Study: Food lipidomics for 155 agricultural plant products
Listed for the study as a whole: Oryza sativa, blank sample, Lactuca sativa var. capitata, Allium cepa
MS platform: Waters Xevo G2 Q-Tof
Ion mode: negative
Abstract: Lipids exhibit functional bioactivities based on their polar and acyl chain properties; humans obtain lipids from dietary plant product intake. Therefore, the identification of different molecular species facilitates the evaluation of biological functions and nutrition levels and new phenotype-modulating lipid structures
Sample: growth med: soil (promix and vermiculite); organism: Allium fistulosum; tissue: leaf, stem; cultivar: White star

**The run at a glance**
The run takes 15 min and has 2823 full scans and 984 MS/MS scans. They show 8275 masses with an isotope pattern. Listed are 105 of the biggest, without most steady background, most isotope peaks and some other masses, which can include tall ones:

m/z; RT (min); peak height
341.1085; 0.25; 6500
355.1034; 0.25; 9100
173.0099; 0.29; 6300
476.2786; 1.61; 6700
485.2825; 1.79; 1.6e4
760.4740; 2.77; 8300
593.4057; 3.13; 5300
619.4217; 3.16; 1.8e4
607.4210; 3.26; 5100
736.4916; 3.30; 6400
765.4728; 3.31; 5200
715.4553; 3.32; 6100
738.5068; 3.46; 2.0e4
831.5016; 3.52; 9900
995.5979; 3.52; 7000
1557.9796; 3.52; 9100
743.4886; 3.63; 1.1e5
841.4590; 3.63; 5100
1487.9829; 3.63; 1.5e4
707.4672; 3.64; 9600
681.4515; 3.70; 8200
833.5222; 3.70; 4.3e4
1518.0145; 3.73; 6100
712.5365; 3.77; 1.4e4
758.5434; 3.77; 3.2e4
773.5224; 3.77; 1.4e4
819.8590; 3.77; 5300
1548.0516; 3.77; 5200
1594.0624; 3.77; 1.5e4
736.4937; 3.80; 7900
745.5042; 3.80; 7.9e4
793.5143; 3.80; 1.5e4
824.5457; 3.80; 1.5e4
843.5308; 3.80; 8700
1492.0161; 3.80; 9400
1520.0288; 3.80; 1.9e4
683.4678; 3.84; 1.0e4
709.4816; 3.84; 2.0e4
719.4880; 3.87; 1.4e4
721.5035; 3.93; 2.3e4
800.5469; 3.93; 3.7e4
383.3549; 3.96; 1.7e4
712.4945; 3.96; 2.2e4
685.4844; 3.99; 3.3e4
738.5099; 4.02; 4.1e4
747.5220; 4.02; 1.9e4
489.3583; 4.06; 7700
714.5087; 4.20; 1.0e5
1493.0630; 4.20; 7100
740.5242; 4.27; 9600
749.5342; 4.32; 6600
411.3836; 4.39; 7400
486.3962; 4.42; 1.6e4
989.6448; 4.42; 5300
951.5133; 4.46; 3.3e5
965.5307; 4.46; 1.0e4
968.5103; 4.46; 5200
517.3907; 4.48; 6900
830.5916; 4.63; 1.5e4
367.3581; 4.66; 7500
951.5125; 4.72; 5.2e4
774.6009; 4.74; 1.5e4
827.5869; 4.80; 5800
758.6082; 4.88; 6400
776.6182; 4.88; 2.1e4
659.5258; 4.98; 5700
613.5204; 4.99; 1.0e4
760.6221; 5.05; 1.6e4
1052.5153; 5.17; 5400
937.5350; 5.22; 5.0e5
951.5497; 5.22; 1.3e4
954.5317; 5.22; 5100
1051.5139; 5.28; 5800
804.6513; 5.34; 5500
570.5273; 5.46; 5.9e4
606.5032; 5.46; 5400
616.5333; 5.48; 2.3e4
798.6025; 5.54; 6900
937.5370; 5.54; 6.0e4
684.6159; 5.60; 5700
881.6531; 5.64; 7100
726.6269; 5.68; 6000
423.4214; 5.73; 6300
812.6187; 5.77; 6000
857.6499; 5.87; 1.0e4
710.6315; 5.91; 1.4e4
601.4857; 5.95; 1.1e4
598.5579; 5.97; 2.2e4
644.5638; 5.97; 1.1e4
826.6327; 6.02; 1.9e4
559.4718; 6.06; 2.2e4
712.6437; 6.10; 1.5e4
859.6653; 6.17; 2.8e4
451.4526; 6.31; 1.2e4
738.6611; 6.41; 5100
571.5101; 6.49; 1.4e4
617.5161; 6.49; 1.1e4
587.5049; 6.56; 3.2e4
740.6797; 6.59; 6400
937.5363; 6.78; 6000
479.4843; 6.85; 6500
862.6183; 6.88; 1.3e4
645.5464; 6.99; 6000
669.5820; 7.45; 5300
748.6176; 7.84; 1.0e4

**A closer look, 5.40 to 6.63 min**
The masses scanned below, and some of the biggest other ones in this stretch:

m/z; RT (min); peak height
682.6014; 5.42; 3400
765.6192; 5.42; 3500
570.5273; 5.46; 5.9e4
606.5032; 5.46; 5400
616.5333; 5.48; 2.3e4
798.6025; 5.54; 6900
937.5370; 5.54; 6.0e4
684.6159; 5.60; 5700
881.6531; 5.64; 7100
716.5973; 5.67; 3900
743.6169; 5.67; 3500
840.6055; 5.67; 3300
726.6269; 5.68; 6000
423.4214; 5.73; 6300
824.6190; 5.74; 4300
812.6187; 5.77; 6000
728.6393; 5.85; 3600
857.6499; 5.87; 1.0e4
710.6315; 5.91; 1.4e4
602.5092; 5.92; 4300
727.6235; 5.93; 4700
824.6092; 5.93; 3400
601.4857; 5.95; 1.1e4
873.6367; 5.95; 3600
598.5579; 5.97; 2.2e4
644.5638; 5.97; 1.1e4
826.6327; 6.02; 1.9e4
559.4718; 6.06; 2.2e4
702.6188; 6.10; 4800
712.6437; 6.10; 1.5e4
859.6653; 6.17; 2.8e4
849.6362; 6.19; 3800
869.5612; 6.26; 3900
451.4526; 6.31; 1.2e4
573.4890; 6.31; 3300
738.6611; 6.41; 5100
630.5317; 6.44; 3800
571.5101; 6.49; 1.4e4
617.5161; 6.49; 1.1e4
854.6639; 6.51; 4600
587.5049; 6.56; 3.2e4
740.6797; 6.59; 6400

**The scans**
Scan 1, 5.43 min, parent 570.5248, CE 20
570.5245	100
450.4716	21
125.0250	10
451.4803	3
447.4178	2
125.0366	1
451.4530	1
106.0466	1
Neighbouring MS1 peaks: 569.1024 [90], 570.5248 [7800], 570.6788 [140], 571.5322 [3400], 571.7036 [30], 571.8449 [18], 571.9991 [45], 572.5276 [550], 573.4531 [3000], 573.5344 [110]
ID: Likely N-[2-(4-hydroxyphenyl)ethyl]triacontanamide, CCCCCCCCCCCCCCCCCCCCCCCCCCCCCC(=O)NCCc1ccc(O)cc1 or a close isomer (C38H69NO2, [M-H]-). Likely class: Phenols. This scan alone may not settle the call.
Peak assignments: 447.4178 C30H55O2-; 450.4716 C30H60NO-; 451.4530 C30H59O2-; 570.5245 C38H68NO2- precursor

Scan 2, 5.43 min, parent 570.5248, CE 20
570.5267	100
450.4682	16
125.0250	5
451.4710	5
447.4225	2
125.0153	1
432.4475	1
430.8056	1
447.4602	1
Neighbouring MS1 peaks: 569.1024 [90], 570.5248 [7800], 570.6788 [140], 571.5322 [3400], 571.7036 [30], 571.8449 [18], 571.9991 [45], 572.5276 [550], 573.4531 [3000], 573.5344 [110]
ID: Likely N-[2-(4-hydroxyphenyl)ethyl]triacontanamide, CCCCCCCCCCCCCCCCCCCCCCCCCCCCCC(=O)NCCc1ccc(O)cc1 or a close isomer (C38H69NO2, [M-H]-). Likely class: Phenols. This scan alone may not settle the call.
Peak assignments: 447.4225 C30H55O2-; 447.4602 C31H59O-; 450.4682 C30H60NO-; 570.5267 C38H68NO2- precursor

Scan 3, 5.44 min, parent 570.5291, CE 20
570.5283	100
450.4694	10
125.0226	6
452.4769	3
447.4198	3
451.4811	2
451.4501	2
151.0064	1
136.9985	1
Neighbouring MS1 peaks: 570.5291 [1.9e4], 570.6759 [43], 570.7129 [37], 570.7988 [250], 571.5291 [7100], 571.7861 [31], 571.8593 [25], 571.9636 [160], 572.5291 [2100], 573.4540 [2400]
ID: Likely N-[2-(4-hydroxyphenyl)ethyl]triacontanamide, CCCCCCCCCCCCCCCCCCCCCCCCCCCCCC(=O)NCCc1ccc(O)cc1 or a close isomer (C38H69NO2, [M-H]-). Likely class: Phenols.
Peak assignments: 447.4198 C30H55O2-; 450.4694 C30H60NO-; 451.4501 C30H59O2-; 570.5283 C38H68NO2- precursor

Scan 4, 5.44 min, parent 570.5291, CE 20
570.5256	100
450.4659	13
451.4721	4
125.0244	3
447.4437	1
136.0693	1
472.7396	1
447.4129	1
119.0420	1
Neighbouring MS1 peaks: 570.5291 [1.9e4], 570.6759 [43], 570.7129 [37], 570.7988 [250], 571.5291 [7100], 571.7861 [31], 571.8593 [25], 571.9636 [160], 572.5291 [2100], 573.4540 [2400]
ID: Likely N-[2-(4-hydroxyphenyl)ethyl]triacontanamide, CCCCCCCCCCCCCCCCCCCCCCCCCCCCCC(=O)NCCc1ccc(O)cc1 or a close isomer (C38H69NO2, [M-H]-). Likely class: Phenols. This scan alone may not settle the call.
Peak assignments: 450.4659 C30H60NO-; 570.5256 C38H68NO2- precursor

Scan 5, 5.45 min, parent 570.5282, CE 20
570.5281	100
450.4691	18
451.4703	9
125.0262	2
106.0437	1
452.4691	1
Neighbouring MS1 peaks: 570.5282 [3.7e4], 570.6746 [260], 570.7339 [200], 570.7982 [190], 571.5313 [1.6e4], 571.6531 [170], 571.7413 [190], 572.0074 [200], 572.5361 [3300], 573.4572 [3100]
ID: Tentatively N-[2-(4-hydroxyphenyl)ethyl]triacontanamide, CCCCCCCCCCCCCCCCCCCCCCCCCCCCCC(=O)NCCc1ccc(O)cc1 or a related isomer (C38H69NO2, [M-H]-). Likely class: Phenols.
Peak assignments: 450.4691 C30H60NO-; 570.5281 C38H68NO2- precursor

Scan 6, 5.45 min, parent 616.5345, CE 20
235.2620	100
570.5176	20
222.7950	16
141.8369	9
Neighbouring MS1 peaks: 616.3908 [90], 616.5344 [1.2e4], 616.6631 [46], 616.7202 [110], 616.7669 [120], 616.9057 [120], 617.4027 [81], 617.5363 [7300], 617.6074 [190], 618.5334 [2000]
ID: Appears at about the same time as scan 1, and the two masses fit one molecule, C38H69NO2, as [M-H]- there and [M+HCOO]- here. So this ion is probably C39H70NO4-.

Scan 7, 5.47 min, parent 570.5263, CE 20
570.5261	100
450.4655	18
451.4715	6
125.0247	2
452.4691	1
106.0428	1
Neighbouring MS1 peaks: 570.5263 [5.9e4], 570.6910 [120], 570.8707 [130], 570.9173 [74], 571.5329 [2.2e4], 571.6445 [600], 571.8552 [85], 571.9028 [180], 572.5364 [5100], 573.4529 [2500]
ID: Tentatively N-[2-(4-hydroxyphenyl)ethyl]triacontanamide, CCCCCCCCCCCCCCCCCCCCCCCCCCCCCC(=O)NCCc1ccc(O)cc1 or a related isomer (C38H69NO2, [M-H]-). Likely class: Phenols.
Peak assignments: 450.4655 C30H60NO-; 570.5261 C38H68NO2- precursor

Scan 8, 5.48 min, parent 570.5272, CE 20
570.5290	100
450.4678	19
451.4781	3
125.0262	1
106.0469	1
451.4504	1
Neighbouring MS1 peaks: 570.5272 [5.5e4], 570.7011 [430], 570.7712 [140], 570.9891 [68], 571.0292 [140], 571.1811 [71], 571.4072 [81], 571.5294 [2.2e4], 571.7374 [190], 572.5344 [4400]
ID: The ion is C38H68NO2-.
Peak assignments: 450.4678 C30H60NO-; 451.4504 C30H59O2-; 570.5290 C38H68NO2- precursor

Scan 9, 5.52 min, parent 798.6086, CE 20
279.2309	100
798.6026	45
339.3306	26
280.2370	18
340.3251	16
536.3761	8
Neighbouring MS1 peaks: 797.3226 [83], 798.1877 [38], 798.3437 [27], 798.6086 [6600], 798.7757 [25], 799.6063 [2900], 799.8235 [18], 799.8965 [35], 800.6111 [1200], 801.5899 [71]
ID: Ion C45H85NO8P-, likely [M-H]- of C45H86NO8P; structure open.
Peak assignments: 279.2309 C18H31O2-; 536.3761 C27H55NO7P-; 798.6026 C45H85NO8P- precursor

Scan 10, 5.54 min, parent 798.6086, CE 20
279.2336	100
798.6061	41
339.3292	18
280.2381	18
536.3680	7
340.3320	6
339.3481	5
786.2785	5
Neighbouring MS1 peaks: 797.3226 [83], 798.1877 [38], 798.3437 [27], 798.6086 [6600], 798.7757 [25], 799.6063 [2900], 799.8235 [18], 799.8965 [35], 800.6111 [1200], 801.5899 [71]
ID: Ion C45H85NO8P-, likely [M-H]- of C45H86NO8P; structure open. Likely class: Glycerophospholipids.
Peak assignments: 279.2336 C18H31O2-; 339.3292 C22H43O2-; 536.3680 C27H55NO7P-; 798.6061 C45H85NO8P- precursor

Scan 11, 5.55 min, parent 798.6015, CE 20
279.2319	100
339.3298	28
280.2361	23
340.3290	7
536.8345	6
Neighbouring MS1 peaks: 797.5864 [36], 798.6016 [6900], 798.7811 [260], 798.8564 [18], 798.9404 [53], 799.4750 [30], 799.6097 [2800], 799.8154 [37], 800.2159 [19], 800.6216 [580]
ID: Level 3: PE 18:2_22:0 | C45H86NO8P | [M-H]-.
Peak assignments: 279.2319 C18H31O2-

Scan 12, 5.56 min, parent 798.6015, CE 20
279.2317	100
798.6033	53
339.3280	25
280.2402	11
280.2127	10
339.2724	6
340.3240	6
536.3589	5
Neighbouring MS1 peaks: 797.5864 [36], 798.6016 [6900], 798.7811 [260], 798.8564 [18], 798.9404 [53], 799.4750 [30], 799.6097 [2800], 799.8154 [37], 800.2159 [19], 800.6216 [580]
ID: Ion C45H85NO8P-, likely [M-H]- of C45H86NO8P; structure open. Likely class: Glycerophospholipids.
Peak assignments: 279.2317 C18H31O2-; 280.2127 C13H30NO5-; 339.3280 C22H43O2-; 340.3240 C21H42NO2-; 798.6033 C45H85NO8P- precursor

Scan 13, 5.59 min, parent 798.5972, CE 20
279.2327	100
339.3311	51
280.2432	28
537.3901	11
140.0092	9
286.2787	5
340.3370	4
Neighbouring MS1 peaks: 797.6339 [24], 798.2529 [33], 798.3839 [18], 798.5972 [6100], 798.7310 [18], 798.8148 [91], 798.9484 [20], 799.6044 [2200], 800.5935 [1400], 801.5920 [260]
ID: Ion C45H85NO8P-, likely [M-H]- of C45H86NO8P; structure open.
Peak assignments: 279.2327 C18H31O2-; 537.3901 C28H58O7P-

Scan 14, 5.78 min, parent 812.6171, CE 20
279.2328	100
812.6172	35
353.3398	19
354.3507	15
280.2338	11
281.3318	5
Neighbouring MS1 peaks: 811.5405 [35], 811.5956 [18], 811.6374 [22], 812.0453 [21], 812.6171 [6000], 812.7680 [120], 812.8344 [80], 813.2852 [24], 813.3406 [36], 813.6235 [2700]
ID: Level 3: PE 18:2_23:0 | C46H88NO8P | [M-H]-. Double-bond positions are not determined.
Peak assignments: 279.2328 C18H31O2-; 353.3398 C23H45O2-; 812.6172 C46H87NO8P- precursor

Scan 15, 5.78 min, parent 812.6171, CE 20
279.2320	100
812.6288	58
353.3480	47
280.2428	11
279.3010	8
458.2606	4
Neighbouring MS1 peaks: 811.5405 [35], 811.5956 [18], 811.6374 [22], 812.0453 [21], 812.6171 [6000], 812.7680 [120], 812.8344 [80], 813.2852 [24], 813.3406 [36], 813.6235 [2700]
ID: Ion C46H87NO8P-, likely [M-H]- of C46H88NO8P; structure open. Likely class: Glycerophospholipids.
Peak assignments: 279.2320 C18H31O2-

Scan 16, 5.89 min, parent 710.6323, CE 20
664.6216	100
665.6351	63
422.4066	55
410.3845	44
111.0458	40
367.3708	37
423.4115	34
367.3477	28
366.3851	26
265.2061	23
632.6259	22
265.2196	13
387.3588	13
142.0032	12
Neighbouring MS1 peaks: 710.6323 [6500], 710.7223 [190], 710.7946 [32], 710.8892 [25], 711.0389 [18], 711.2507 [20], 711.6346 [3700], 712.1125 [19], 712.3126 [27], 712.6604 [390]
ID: The ion is C43H84NO6-. Likely class: Sphingolipids.
Peak assignments: 111.0458 C6H7O2-; 265.2061 C16H27NO2-•; 664.6216 C42H82NO4- (CH2O2 lost)

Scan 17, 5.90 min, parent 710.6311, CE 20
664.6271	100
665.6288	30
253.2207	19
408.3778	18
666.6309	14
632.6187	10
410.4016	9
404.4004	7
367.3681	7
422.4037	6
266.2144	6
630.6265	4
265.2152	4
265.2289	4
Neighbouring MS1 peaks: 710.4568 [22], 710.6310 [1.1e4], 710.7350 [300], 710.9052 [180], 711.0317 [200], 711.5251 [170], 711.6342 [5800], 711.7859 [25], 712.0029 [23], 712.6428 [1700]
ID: The ion is C43H84NO6-. Likely class: Sphingolipids.
Peak assignments: 265.2152 C17H29O2-; 266.2144 C16H28NO2-; 410.4016 C26H52NO2-; 422.4037 C27H52NO2-; 664.6271 C42H82NO4- (CH2O2 lost)

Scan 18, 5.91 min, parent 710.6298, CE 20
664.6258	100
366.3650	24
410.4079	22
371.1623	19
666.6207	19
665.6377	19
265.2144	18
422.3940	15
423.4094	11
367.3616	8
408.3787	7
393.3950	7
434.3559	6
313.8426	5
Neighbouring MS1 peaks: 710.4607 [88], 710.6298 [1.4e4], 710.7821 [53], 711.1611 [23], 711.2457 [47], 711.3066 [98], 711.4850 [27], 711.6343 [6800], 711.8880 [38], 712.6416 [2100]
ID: The ion is C43H84NO6-. Likely class: Sphingolipids.
Peak assignments: 664.6258 C42H82NO4- (CH2O2 lost)

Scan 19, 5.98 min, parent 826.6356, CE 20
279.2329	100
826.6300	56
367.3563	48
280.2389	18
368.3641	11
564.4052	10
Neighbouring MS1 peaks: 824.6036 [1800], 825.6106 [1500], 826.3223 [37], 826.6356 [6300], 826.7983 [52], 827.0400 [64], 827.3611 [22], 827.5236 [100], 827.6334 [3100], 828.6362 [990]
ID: Level 3: PE 18:2_24:0 | C47H90NO8P | [M-H]-.
Peak assignments: 279.2329 C18H31O2-; 367.3563 C24H47O2-; 564.4052 C29H59NO7P-; 826.6300 C47H89NO8P- precursor

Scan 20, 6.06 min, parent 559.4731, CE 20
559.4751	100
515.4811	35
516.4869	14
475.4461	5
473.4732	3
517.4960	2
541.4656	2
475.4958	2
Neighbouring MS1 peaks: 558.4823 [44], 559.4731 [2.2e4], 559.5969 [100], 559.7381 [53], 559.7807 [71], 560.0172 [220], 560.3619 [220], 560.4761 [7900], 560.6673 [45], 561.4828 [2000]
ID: Ion C36H63O4-, likely [M-H]- of C36H64O4; structure open. Likely class: Organooxygen compounds.
Peak assignments: 473.4732 C33H61O- (C3H2O3 lost); 515.4811 C35H63O2- (CO2 lost); 541.4656 C36H61O3- (H2O lost); 559.4751 C36H63O4- precursor

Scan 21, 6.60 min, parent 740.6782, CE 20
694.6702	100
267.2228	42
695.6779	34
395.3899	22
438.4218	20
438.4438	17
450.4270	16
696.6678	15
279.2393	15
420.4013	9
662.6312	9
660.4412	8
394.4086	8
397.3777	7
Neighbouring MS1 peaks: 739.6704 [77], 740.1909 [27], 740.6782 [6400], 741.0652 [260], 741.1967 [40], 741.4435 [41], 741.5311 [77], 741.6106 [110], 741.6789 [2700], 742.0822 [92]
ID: The ion is C45H90NO6-. Likely class: Sphingolipids.
Peak assignments: 394.4086 C26H52NO-; 395.3899 C26H51O2-; 694.6702 C44H88NO4- (CH2O2 lost)

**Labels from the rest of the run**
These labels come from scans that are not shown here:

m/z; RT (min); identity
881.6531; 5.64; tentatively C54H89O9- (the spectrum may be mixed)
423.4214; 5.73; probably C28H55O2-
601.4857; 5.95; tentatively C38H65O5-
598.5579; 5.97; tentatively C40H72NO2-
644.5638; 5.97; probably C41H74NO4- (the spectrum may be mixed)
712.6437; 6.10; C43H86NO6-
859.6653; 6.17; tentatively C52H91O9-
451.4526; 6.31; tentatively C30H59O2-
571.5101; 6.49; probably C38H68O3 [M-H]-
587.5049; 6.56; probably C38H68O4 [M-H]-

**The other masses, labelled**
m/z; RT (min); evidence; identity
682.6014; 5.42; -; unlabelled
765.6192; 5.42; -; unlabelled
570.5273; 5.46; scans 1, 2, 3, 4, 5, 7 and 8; likely N-[2-(4-hydroxyphenyl)ethyl]triacontanamide or an isomer, C38H69NO2 [M-H]-
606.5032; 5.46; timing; probably [M+Cl]- of the molecule that gives 570.5273 (likely N-[2-(4-hydroxyphenyl)ethyl]triacontanamide or an isomer)
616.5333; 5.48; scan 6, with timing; probably [M+HCOO]- of the molecule that gives 570.5273 (likely N-[2-(4-hydroxyphenyl)ethyl]triacontanamide or an isomer)
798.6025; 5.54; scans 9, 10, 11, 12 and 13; PE 18:2_22:0, C45H86NO8P [M-H]-
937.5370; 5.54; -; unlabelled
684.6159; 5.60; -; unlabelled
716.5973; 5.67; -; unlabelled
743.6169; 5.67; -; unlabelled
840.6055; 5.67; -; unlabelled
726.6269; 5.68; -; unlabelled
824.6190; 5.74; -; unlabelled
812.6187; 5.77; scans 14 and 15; PE 18:2_23:0, C46H88NO8P [M-H]-
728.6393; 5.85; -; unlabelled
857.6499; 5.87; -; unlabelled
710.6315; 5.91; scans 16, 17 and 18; C43H84NO6-
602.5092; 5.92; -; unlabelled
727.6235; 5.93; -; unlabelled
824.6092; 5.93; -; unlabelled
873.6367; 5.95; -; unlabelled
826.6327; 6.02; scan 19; PE 18:2_24:0, C47H90NO8P [M-H]-
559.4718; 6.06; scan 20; probably C36H64O4 [M-H]-
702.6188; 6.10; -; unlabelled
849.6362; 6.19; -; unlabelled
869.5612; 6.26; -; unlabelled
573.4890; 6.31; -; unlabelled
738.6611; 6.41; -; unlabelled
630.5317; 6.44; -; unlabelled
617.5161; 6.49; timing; probably [M+HCOO]- of the molecule that gives 571.5101 (C38H68O3)
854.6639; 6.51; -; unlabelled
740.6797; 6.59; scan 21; C45H90NO6-

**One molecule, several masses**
- At 5.46 min, 3 masses probably come from one molecule, likely N-[2-(4-hydroxyphenyl)ethyl]triacontanamide or an isomer (C38H69NO2): 570.5273 [M-H]-, 616.5333 [M+HCOO]- and 606.5032 [M+Cl]-.
- At 6.49 min, 2 masses probably come from one molecule, C38H68O3: 571.5101 [M-H]- and 617.5161 [M+HCOO]-.